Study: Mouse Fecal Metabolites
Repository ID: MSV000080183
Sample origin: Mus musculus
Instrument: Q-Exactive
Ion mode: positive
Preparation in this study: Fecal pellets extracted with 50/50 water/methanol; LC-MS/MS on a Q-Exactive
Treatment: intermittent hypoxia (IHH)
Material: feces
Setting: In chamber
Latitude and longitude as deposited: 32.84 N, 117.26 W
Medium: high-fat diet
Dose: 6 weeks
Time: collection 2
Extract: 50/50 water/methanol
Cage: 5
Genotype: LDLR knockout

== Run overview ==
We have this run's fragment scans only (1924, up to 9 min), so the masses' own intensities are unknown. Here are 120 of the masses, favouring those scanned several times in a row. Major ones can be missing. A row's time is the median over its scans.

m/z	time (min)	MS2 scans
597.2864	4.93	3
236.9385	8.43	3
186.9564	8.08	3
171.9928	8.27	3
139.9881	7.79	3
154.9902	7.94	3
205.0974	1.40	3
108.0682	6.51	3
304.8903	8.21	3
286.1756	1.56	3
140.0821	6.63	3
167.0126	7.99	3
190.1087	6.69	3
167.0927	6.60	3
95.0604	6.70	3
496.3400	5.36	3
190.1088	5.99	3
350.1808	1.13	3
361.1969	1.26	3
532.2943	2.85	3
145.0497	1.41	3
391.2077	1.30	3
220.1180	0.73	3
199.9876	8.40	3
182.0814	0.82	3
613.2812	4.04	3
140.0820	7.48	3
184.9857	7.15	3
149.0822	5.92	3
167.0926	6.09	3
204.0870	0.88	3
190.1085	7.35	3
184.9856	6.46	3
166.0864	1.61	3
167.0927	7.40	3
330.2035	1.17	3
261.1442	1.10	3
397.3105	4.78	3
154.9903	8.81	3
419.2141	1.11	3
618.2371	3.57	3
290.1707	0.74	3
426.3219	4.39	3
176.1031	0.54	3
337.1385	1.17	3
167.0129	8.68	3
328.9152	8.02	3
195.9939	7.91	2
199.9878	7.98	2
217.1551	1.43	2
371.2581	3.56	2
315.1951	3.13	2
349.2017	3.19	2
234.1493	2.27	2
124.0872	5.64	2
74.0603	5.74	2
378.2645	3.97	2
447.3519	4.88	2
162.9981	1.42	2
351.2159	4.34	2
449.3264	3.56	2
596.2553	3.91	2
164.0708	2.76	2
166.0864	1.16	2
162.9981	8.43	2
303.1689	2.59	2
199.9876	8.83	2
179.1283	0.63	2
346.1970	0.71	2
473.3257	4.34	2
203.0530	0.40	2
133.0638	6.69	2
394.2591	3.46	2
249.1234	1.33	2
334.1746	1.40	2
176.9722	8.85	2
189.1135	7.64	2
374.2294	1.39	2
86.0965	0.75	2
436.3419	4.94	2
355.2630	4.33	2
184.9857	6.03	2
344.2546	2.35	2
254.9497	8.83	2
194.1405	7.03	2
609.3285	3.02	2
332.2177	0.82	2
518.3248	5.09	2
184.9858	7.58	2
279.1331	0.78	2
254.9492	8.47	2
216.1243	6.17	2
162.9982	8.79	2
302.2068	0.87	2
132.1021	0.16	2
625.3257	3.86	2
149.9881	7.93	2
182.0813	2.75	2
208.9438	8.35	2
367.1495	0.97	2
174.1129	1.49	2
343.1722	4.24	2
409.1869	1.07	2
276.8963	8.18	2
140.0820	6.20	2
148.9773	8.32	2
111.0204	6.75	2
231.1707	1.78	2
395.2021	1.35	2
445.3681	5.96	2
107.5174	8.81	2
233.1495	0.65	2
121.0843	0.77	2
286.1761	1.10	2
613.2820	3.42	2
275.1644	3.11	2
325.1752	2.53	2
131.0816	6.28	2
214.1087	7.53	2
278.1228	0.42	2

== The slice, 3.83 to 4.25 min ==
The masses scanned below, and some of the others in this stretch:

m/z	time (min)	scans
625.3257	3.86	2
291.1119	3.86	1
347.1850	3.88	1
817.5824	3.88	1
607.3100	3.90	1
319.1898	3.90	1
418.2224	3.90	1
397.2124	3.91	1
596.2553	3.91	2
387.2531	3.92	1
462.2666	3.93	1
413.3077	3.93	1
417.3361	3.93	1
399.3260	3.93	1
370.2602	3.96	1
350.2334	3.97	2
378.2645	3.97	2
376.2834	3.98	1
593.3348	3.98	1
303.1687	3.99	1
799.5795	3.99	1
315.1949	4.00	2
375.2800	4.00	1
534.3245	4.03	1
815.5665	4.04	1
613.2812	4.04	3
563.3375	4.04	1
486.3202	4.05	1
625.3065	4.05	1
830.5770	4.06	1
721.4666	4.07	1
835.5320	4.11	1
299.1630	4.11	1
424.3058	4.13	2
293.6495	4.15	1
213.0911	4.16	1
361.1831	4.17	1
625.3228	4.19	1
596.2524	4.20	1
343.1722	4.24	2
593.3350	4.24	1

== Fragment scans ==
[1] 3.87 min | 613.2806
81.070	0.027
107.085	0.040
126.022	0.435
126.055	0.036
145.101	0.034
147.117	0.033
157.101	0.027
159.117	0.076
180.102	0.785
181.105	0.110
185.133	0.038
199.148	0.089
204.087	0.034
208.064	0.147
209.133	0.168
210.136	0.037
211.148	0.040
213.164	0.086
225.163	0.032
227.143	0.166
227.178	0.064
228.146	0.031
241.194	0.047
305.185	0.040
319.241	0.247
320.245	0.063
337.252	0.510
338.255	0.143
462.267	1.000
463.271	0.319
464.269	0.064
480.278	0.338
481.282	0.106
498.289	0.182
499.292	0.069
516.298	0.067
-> [M+NH4]+ of C26H45NO10S2; a weak lead is 3-Sulfocholyltaurine, CC(CCC(=O)NCCS(=O)(=O)O)C1CCC2C3C(O)CC4CC(OS(=O)(=O)O)CCC4(C)C3CC(O)C12C or something close to it. Class: Steroids and steroid derivatives.
Fragment ions: m/z 107.085 C8H11+; m/z 126.022 C2H8NO3S+; m/z 159.117 C12H15+; m/z 180.102 C10H14NO2+; m/z 199.148 C15H19+; m/z 208.064 C7H14NO4S+; m/z 213.164 C16H21+; m/z 227.143 C16H19O+; m/z 227.178 C17H23+; m/z 241.194 C18H25+; m/z 305.185 C17H25N2O3+; m/z 462.267 C22H40NO9+; m/z 480.278 C22H42NO10+; m/z 498.289 C23H48NO6S2+; m/z 516.298 C26H46NO7S+
Candidates for C26H45NO10S2 [M+NH4]+, with the chance of each: 3-Sulfocholyltaurine, CC(CCC(=O)NCCS(=O)(=O)O)C1CCC2C3C(O)CC4CC(OS(=O)(=O)O)CCC4(C)C3CC(O)C12C 0.28; CC(CCC(=O)NCCS(=O)(=O)O)C1CCC2C3C(OS(=O)(=O)O)CC4CC(O)CCC4(C)C3CC(O)C12C 0.14; CC(CCC(=O)NCCS(=O)(=O)O)C1CCC2C3C(O)CC4CC(O)CCC4(C)C3CC(OS(=O)(=O)O)C12C (in silico) 0.03; something else 0.55

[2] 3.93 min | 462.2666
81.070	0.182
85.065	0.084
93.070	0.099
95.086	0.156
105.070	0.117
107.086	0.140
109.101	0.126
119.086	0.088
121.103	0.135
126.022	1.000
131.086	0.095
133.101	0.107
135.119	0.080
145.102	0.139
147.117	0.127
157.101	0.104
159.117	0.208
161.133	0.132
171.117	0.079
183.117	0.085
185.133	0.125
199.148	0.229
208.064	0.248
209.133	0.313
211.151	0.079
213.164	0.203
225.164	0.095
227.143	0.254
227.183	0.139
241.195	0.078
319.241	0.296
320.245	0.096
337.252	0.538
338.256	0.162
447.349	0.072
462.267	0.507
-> Tentative composition C26H40NO4S+.
Fragment ions: m/z 81.070 C6H9+; m/z 85.065 C5H9O+; m/z 93.070 C7H9+; m/z 95.086 C7H11+; m/z 105.070 C8H9+; m/z 107.086 C8H11+; m/z 109.101 C8H13+; m/z 119.086 C9H11+; m/z 126.022 C2H8NO3S+; m/z 131.086 C10H11+; m/z 133.101 C10H13+; m/z 145.102 C11H13+; m/z 147.117 C11H15+; m/z 157.101 C12H13+; m/z 159.117 C12H15+; m/z 161.133 C12H17+; m/z 171.117 C13H15+; m/z 183.117 C14H15+; m/z 185.133 C14H17+; m/z 199.148 C15H19+; m/z 208.064 C7H14NO4S+; m/z 209.133 C16H17+; m/z 211.151 C13H23S+; m/z 213.164 C16H21+; m/z 225.164 C17H21+; m/z 227.143 C16H19O+; m/z 227.183 C14H27S+; m/z 241.195 C18H25+; m/z 319.241 C24H31+; m/z 337.252 C24H33O+; m/z 462.267 precursor

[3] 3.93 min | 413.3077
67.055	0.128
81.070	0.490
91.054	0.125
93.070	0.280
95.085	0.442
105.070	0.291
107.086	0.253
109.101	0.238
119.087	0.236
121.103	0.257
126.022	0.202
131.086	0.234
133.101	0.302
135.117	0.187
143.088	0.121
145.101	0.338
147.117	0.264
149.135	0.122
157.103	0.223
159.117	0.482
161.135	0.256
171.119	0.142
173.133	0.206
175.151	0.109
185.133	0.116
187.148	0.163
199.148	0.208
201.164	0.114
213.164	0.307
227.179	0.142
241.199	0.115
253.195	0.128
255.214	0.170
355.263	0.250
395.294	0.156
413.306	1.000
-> Fragments with one fitting formula: 173.133 C13H17+, 159.117 C12H15+, 147.117 C11H15+, 145.101 C11H13+, 135.117 C10H15+, 133.101 C10H13+, 131.086 C10H11+, 109.101 C8H13+, 107.086 C8H11+, 105.070 C8H9+, 95.085 C7H11+, 93.070 C7H9+, 91.054 C7H7+, 81.070 C6H9+, 67.055 C5H7+.

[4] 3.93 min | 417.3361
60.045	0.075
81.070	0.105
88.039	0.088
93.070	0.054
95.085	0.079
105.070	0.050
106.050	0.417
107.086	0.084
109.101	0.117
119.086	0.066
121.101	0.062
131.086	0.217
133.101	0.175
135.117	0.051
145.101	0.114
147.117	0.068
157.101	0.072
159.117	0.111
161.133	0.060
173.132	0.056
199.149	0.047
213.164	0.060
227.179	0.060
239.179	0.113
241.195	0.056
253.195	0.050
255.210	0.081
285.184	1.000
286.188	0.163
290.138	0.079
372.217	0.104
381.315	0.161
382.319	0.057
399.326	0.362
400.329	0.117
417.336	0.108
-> Ion C27H45O3+, likely [M+H-2H2O]+ of C27H48O5; structure open. Much of the strong signal is not assigned to this ion.

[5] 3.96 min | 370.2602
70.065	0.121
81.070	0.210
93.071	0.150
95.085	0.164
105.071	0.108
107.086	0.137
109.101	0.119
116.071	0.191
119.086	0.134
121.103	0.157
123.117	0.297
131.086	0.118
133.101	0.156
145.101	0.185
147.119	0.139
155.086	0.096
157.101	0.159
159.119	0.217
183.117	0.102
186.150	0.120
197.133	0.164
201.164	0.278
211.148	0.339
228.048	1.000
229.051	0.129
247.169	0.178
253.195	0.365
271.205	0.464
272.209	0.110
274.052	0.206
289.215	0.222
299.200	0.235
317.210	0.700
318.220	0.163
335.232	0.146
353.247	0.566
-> Ion C20H36NO5+, likely [M+NH4]+ of C20H32O5; structure open.
Fragment ions: m/z 81.070 C6H9+; m/z 93.071 C7H9+; m/z 95.085 C7H11+; m/z 107.086 C8H11+; m/z 109.101 C8H13+; m/z 119.086 C9H11+; m/z 123.117 C9H15+; m/z 131.086 C10H11+; m/z 133.101 C10H13+; m/z 145.101 C11H13+; m/z 155.086 C12H11+; m/z 157.101 C12H13+; m/z 183.117 C14H15+; m/z 186.150 C10H20NO2+; m/z 197.133 C15H17+; m/z 201.164 C15H21+; m/z 253.195 C19H25+; m/z 271.205 C19H27O+; m/z 289.215 C19H29O2+; m/z 299.200 C20H27O2+; m/z 317.210 C20H29O3+; m/z 318.220 C20H30O3+•

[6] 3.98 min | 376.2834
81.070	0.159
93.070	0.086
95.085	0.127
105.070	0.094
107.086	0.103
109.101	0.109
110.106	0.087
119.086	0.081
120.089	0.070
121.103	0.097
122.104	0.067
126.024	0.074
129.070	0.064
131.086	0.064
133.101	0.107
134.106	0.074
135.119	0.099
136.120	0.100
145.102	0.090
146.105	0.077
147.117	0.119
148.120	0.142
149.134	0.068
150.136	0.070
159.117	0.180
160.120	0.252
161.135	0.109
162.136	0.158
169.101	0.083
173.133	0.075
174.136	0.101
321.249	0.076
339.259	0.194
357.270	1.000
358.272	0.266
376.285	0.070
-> Tentative composition C23H38NO3+.

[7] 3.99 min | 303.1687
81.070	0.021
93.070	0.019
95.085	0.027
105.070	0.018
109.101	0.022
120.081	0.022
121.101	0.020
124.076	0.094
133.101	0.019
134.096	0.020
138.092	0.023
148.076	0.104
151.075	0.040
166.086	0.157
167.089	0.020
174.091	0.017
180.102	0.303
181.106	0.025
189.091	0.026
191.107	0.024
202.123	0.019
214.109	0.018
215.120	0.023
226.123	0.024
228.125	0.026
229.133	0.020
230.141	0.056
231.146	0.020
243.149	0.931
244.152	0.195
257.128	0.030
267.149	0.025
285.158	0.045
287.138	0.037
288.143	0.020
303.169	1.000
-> [M+H]+ of C17H22N2O3; a weak lead is CCC1=C(C)C(=O)NC1=Cc1[nH]c(C)c(CCC(=O)O)c1C or something close to it. Class: Tetrapyrroles and derivatives.
Fragment ions: m/z 124.076 C7H10NO+; m/z 148.076 C9H10NO+; m/z 151.075 C9H11O2+; m/z 166.086 C9H12NO2+; m/z 180.102 C10H14NO2+; m/z 243.149 C15H19N2O+; m/z 285.158 C17H21N2O2+; m/z 303.169 precursor
Candidates for C17H22N2O3 [M+H]+, with the chance of each: CCC1=C(C)C(=O)NC1=Cc1[nH]c(C)c(CCC(=O)O)c1C 0.29; CCC1=C(CC)C(=Cc2[nH]cc(CCC(=O)O)c2C)NC1=O 0.05; CCC1=C(C)C(=O)NC1=Cc1cc(C)c(CCCC(=O)O)[nH]1 0.04; something else 0.62

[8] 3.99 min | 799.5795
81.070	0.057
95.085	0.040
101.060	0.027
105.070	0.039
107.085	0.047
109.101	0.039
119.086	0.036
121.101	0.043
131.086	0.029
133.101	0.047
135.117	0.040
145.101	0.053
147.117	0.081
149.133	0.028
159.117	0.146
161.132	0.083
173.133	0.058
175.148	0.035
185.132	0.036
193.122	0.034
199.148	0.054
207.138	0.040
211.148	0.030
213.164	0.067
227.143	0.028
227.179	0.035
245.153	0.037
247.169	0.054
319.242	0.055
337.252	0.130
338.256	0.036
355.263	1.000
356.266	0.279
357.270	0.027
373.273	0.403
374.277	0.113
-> Fragments with one fitting formula: 173.133 C13H17+, 161.132 C12H17+, 159.117 C12H15+, 147.117 C11H15+, 145.101 C11H13+, 81.070 C6H9+.

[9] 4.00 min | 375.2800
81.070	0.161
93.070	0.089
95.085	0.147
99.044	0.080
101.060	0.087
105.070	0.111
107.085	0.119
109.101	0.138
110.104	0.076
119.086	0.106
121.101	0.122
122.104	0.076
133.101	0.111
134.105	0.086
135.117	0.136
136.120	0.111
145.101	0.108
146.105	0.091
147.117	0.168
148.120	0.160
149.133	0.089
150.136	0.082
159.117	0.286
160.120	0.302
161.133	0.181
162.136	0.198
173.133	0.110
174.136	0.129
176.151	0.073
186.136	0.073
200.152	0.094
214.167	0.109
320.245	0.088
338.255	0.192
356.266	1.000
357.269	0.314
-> Fragments with one fitting formula: 173.133 C13H17+, 161.133 C12H17+, 159.117 C12H15+, 149.133 C11H17+, 147.117 C11H15+, 145.101 C11H13+, 135.117 C10H15+, 133.101 C10H13+, 121.101 C9H13+, 119.086 C9H11+, 109.101 C8H13+, 107.085 C8H11+, 105.070 C8H9+, 95.085 C7H11+, 93.070 C7H9+, 81.070 C6H9+.

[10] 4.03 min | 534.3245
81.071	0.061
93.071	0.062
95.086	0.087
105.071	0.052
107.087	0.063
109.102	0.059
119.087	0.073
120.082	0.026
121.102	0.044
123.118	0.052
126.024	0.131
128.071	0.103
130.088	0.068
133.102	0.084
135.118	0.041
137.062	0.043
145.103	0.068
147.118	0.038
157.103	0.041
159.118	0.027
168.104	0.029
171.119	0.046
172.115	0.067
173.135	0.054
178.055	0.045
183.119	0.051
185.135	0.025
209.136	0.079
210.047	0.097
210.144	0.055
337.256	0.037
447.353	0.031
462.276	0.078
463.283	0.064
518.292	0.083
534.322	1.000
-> Fragments with one fitting formula: 159.118 C12H15+, 147.118 C11H15+, 133.102 C10H13+, 120.082 C8H10N+, 107.087 C8H11+, 95.086 C7H11+, 93.071 C7H9+, 81.071 C6H9+.

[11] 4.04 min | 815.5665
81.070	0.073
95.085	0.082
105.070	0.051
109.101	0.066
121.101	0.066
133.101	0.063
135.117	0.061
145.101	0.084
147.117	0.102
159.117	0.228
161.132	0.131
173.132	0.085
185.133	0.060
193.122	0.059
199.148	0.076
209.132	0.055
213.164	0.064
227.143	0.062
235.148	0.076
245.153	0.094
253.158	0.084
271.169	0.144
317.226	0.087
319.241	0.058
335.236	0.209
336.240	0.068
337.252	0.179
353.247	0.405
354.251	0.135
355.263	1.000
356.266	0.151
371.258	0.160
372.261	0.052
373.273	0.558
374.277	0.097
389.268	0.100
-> Fragments with one fitting formula: 173.132 C13H17+, 161.132 C12H17+, 159.117 C12H15+, 147.117 C11H15+, 145.101 C11H13+, 135.117 C10H15+, 133.101 C10H13+, 121.101 C9H13+, 109.101 C8H13+, 105.070 C8H9+, 95.085 C7H11+, 81.070 C6H9+.

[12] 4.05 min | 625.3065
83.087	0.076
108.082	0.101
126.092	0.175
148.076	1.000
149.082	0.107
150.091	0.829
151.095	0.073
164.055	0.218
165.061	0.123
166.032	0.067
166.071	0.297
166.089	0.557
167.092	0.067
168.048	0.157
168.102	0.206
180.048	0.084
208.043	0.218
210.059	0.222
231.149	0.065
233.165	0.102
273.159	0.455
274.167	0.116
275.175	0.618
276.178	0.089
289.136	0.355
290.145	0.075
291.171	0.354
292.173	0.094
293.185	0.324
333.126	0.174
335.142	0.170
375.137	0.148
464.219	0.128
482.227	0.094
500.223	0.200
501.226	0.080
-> Ion C33H45N4O6S+, likely [M+H]+ of C33H44N4O6S; structure open. Class: Tetrapyrroles and derivatives.
Fragment ions: m/z 83.087 C6H11+; m/z 126.092 C7H12NO+; m/z 148.076 C9H10NO+; m/z 150.091 C9H12NO+; m/z 164.055 C5H10NO5+; m/z 165.061 C9H11NS+•; m/z 166.032 C8H8NOS+; m/z 166.071 C5H12NO5+; m/z 168.048 C8H10NOS+; m/z 168.102 C9H14NO2+; m/z 180.048 C9H10NOS+; m/z 208.043 C10H10NO2S+; m/z 210.059 C10H12NO2S+; m/z 231.149 C14H19N2O+; m/z 233.165 C14H21N2O+; m/z 273.159 C16H21N2O2+; m/z 274.167 C16H22N2O2+•; m/z 275.175 C16H23N2O2+; m/z 289.136 C16H21N2OS+; m/z 291.171 C16H23N2O3+; m/z 293.185 C16H25N2O3+; m/z 375.137 C19H23N2O4S+

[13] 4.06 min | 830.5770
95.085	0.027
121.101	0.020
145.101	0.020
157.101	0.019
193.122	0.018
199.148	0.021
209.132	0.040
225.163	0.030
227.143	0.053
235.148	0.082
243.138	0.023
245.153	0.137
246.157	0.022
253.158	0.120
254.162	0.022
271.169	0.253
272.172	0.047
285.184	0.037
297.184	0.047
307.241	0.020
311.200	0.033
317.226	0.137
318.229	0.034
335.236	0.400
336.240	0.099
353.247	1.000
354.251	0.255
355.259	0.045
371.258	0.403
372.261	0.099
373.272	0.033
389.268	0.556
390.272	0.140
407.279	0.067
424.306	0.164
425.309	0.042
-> [2M+NH4]+ of C24H38O5; best candidate, uncertain: 3-alpha-7-beta-12-keto, CC(CCC(=O)O)C1CCC2C3C(O)CC4CC(O)CCC4(C)C3CC(=O)C12C. Class: Steroids and steroid derivatives. Another ion of the same compound would help confirm this.
Fragment ions: m/z 209.132 C16H17+; m/z 227.143 C16H19O+; m/z 235.148 C18H19+; m/z 245.153 C16H21O2+; m/z 253.158 C18H21O+; m/z 271.169 C18H23O2+; m/z 297.184 C20H25O2+; m/z 317.226 C24H29+; m/z 335.236 C24H31O+; m/z 353.247 C24H33O2+; m/z 371.258 C24H35O3+; m/z 389.268 C24H37O4+; m/z 407.279 C24H39O5+; m/z 424.306 C24H42NO5+

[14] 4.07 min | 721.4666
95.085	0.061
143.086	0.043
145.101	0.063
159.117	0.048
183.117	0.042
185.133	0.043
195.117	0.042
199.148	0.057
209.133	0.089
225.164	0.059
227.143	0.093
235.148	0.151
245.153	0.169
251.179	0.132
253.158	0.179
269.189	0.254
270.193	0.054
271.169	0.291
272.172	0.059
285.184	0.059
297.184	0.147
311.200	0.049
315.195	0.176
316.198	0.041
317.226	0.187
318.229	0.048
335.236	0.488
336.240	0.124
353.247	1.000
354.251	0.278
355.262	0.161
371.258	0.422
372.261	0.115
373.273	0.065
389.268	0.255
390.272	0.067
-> Tentative composition C44H65O8+. Another ion of the same compound would help confirm this.
Fragment ions: m/z 95.085 C7H11+; m/z 143.086 C11H11+; m/z 145.101 C11H13+; m/z 159.117 C12H15+; m/z 183.117 C14H15+; m/z 185.133 C14H17+; m/z 195.117 C15H15+; m/z 199.148 C15H19+; m/z 209.133 C16H17+; m/z 225.164 C17H21+; m/z 227.143 C16H19O+; m/z 235.148 C18H19+; m/z 245.153 C16H21O2+; m/z 251.179 C19H23+; m/z 253.158 C18H21O+; m/z 269.189 C19H25O+; m/z 271.169 C18H23O2+; m/z 285.184 C19H25O2+; m/z 297.184 C20H25O2+; m/z 311.200 C21H27O2+; m/z 315.195 C20H27O3+; m/z 317.226 C24H29+; m/z 335.236 C24H31O+; m/z 353.247 C24H33O2+; m/z 355.262 C24H35O2+; m/z 371.258 C24H35O3+; m/z 373.273 C24H37O3+; m/z 389.268 C24H37O4+

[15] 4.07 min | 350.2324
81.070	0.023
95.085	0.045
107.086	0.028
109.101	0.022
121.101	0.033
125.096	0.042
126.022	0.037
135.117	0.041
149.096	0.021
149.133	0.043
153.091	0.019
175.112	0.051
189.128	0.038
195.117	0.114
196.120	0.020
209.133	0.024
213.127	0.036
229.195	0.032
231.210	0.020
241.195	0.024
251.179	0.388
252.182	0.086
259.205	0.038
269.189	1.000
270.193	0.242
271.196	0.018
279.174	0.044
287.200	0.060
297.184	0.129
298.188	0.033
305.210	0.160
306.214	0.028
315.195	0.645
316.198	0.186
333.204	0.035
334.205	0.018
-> [M+NH4]+ of C20H28O4; a weak lead is CC(C)(O)c1ccc2c(c1)C(O)CC1C(C)(C(=O)O)CCCC21C or something close to it.
Fragment ions: m/z 95.085 C7H11+; m/z 125.096 C8H13O+; m/z 135.117 C10H15+; m/z 149.133 C11H17+; m/z 175.112 C12H15O+; m/z 251.179 C19H23+; m/z 269.189 C19H25O+; m/z 279.174 C20H23O+; m/z 287.200 C19H27O2+; m/z 297.184 C20H25O2+; m/z 305.210 C19H29O3+; m/z 315.195 C20H27O3+
Candidates for C20H28O4 [M+NH4]+, with the chance of each: CC(C)(O)c1ccc2c(c1)C(O)CC1C(C)(C(=O)O)CCCC21C 0.28; CC(CO)c1ccc2c(c1)C(O)CC1C(C)(C(=O)O)CCCC21C 0.12; 1beta,7beta-Dihydroxydehydroabietic acid, CC(C)c1ccc2c(c1)C(O)CC1C(C)(C(=O)O)CCC(O)C21C 0.05; CC(C)(O)c1ccc2c(c1)CCC1C(C)(C(=O)O)CCC(O)C21C 0.03; CC(O)(CO)c1ccc2c(c1)CCC1C(C)(C(=O)O)CCCC21C 0.03; something else 0.49

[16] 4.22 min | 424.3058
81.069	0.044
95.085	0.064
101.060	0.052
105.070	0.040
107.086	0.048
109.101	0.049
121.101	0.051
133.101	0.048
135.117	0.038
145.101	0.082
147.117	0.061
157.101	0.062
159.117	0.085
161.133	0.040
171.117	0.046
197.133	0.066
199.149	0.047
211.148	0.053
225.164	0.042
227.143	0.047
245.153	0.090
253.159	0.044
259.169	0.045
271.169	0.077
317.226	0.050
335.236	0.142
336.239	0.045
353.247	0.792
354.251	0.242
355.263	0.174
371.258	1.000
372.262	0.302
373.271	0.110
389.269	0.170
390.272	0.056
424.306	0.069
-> Appears at about the same time as scan 13, and together they fit one molecule, C24H38O5, as [2M+NH4]+ there and [M+NH4]+ here. Without that clue: [M+NH4]+ of C24H38O5; probably 3-Dehydrocholic acid, CC(CCC(=O)O)C1CCC2C3C(O)CC4CC(=O)CCC4(C)C3CC(O)C12C or a near isomer. Class: Steroids and steroid derivatives.
Fragment ions: m/z 81.069 C6H9+; m/z 95.085 C7H11+; m/z 101.060 C5H9O2+; m/z 107.086 C8H11+; m/z 109.101 C8H13+; m/z 121.101 C9H13+; m/z 133.101 C10H13+; m/z 145.101 C11H13+; m/z 147.117 C11H15+; m/z 157.101 C12H13+; m/z 159.117 C12H15+; m/z 161.133 C12H17+; m/z 171.117 C13H15+; m/z 197.133 C15H17+; m/z 199.149 C15H19+; m/z 211.148 C16H19+; m/z 225.164 C17H21+; m/z 227.143 C16H19O+; m/z 335.236 C24H31O+; m/z 353.247 C24H33O2+; m/z 371.258 C24H35O3+; m/z 389.269 C24H37O4+; m/z 424.306 precursor
Candidates for C24H38O5 [M+NH4]+, with the chance of each: 3-Dehydrocholic acid, CC(CCC(=O)O)C1CCC2C3C(O)CC4CC(=O)CCC4(C)C3CC(O)C12C 0.38; something else 0.62

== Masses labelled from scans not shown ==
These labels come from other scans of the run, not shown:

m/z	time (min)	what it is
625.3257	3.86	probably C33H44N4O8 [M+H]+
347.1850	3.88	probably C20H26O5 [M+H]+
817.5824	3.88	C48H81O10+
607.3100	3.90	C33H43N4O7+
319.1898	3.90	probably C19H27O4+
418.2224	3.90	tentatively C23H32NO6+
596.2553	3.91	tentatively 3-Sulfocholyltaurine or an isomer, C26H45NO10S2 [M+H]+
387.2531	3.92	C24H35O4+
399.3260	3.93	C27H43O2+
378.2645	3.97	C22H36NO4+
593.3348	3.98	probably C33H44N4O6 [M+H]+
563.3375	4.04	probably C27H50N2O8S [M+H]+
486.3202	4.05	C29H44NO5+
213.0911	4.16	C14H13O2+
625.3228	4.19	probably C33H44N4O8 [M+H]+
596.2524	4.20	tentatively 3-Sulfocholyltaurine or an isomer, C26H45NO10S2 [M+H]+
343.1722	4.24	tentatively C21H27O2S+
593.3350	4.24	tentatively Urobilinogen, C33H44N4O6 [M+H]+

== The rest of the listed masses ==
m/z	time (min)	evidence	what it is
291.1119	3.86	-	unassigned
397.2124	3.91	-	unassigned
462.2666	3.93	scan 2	tentatively C26H40NO4S+
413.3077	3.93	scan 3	unassigned
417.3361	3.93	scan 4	probably C27H48O5 [M+H-2H2O]+ (the spectrum may be mixed)
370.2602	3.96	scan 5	probably C20H32O5 [M+NH4]+
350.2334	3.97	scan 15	tentatively CC(C)(O)c1ccc2c(c1)C(O)CC1C(C)(C(=O)O)CCCC21C or an isomer, C20H28O4 [M+NH4]+
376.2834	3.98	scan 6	tentatively C23H38NO3+
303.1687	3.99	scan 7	tentatively CCC1=C(C)C(=O)NC1=Cc1[nH]c(C)c(CCC(=O)O)c1C or an isomer, C17H22N2O3 [M+H]+
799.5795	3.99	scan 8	unassigned
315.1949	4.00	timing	probably [M+H-H2O]+ of the molecule that gives 350.2334 (C20H28O4)
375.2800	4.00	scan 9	unassigned
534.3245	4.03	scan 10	unassigned
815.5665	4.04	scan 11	unassigned
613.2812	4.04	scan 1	tentatively 3-Sulfocholyltaurine or an isomer, C26H45NO10S2 [M+NH4]+
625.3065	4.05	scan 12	probably C33H44N4O6S [M+H]+
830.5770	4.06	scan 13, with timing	tentatively 3-alpha-7-beta-12-keto, C24H38O5 [2M+NH4]+, though it may just be [2M+NH4]+ of the molecule that gives 424.3058 (likely 3-Dehydrocholic acid or an isomer)
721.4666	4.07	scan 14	tentatively C44H65O8+
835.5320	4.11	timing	probably [2M+Na]+ of the molecule that gives 424.3058 (likely 3-Dehydrocholic acid or an isomer)
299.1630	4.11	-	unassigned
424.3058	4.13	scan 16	likely 3-Dehydrocholic acid or an isomer, C24H38O5 [M+NH4]+
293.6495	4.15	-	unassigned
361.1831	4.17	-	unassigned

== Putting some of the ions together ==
- At 3.97 min, 2 masses probably come from one molecule, tentatively CC(C)(O)c1ccc2c(c1)C(O)CC1C(C)(C(=O)O)CCCC21C or an isomer (C20H28O4): 350.2334 [M+NH4]+ and 315.1949 [M+H-H2O]+.
- At 4.13 min, 2 masses probably come from one molecule, likely 3-Dehydrocholic acid or an isomer (C24H38O5): 424.3058 [M+NH4]+ and 835.5320 [2M+Na]+.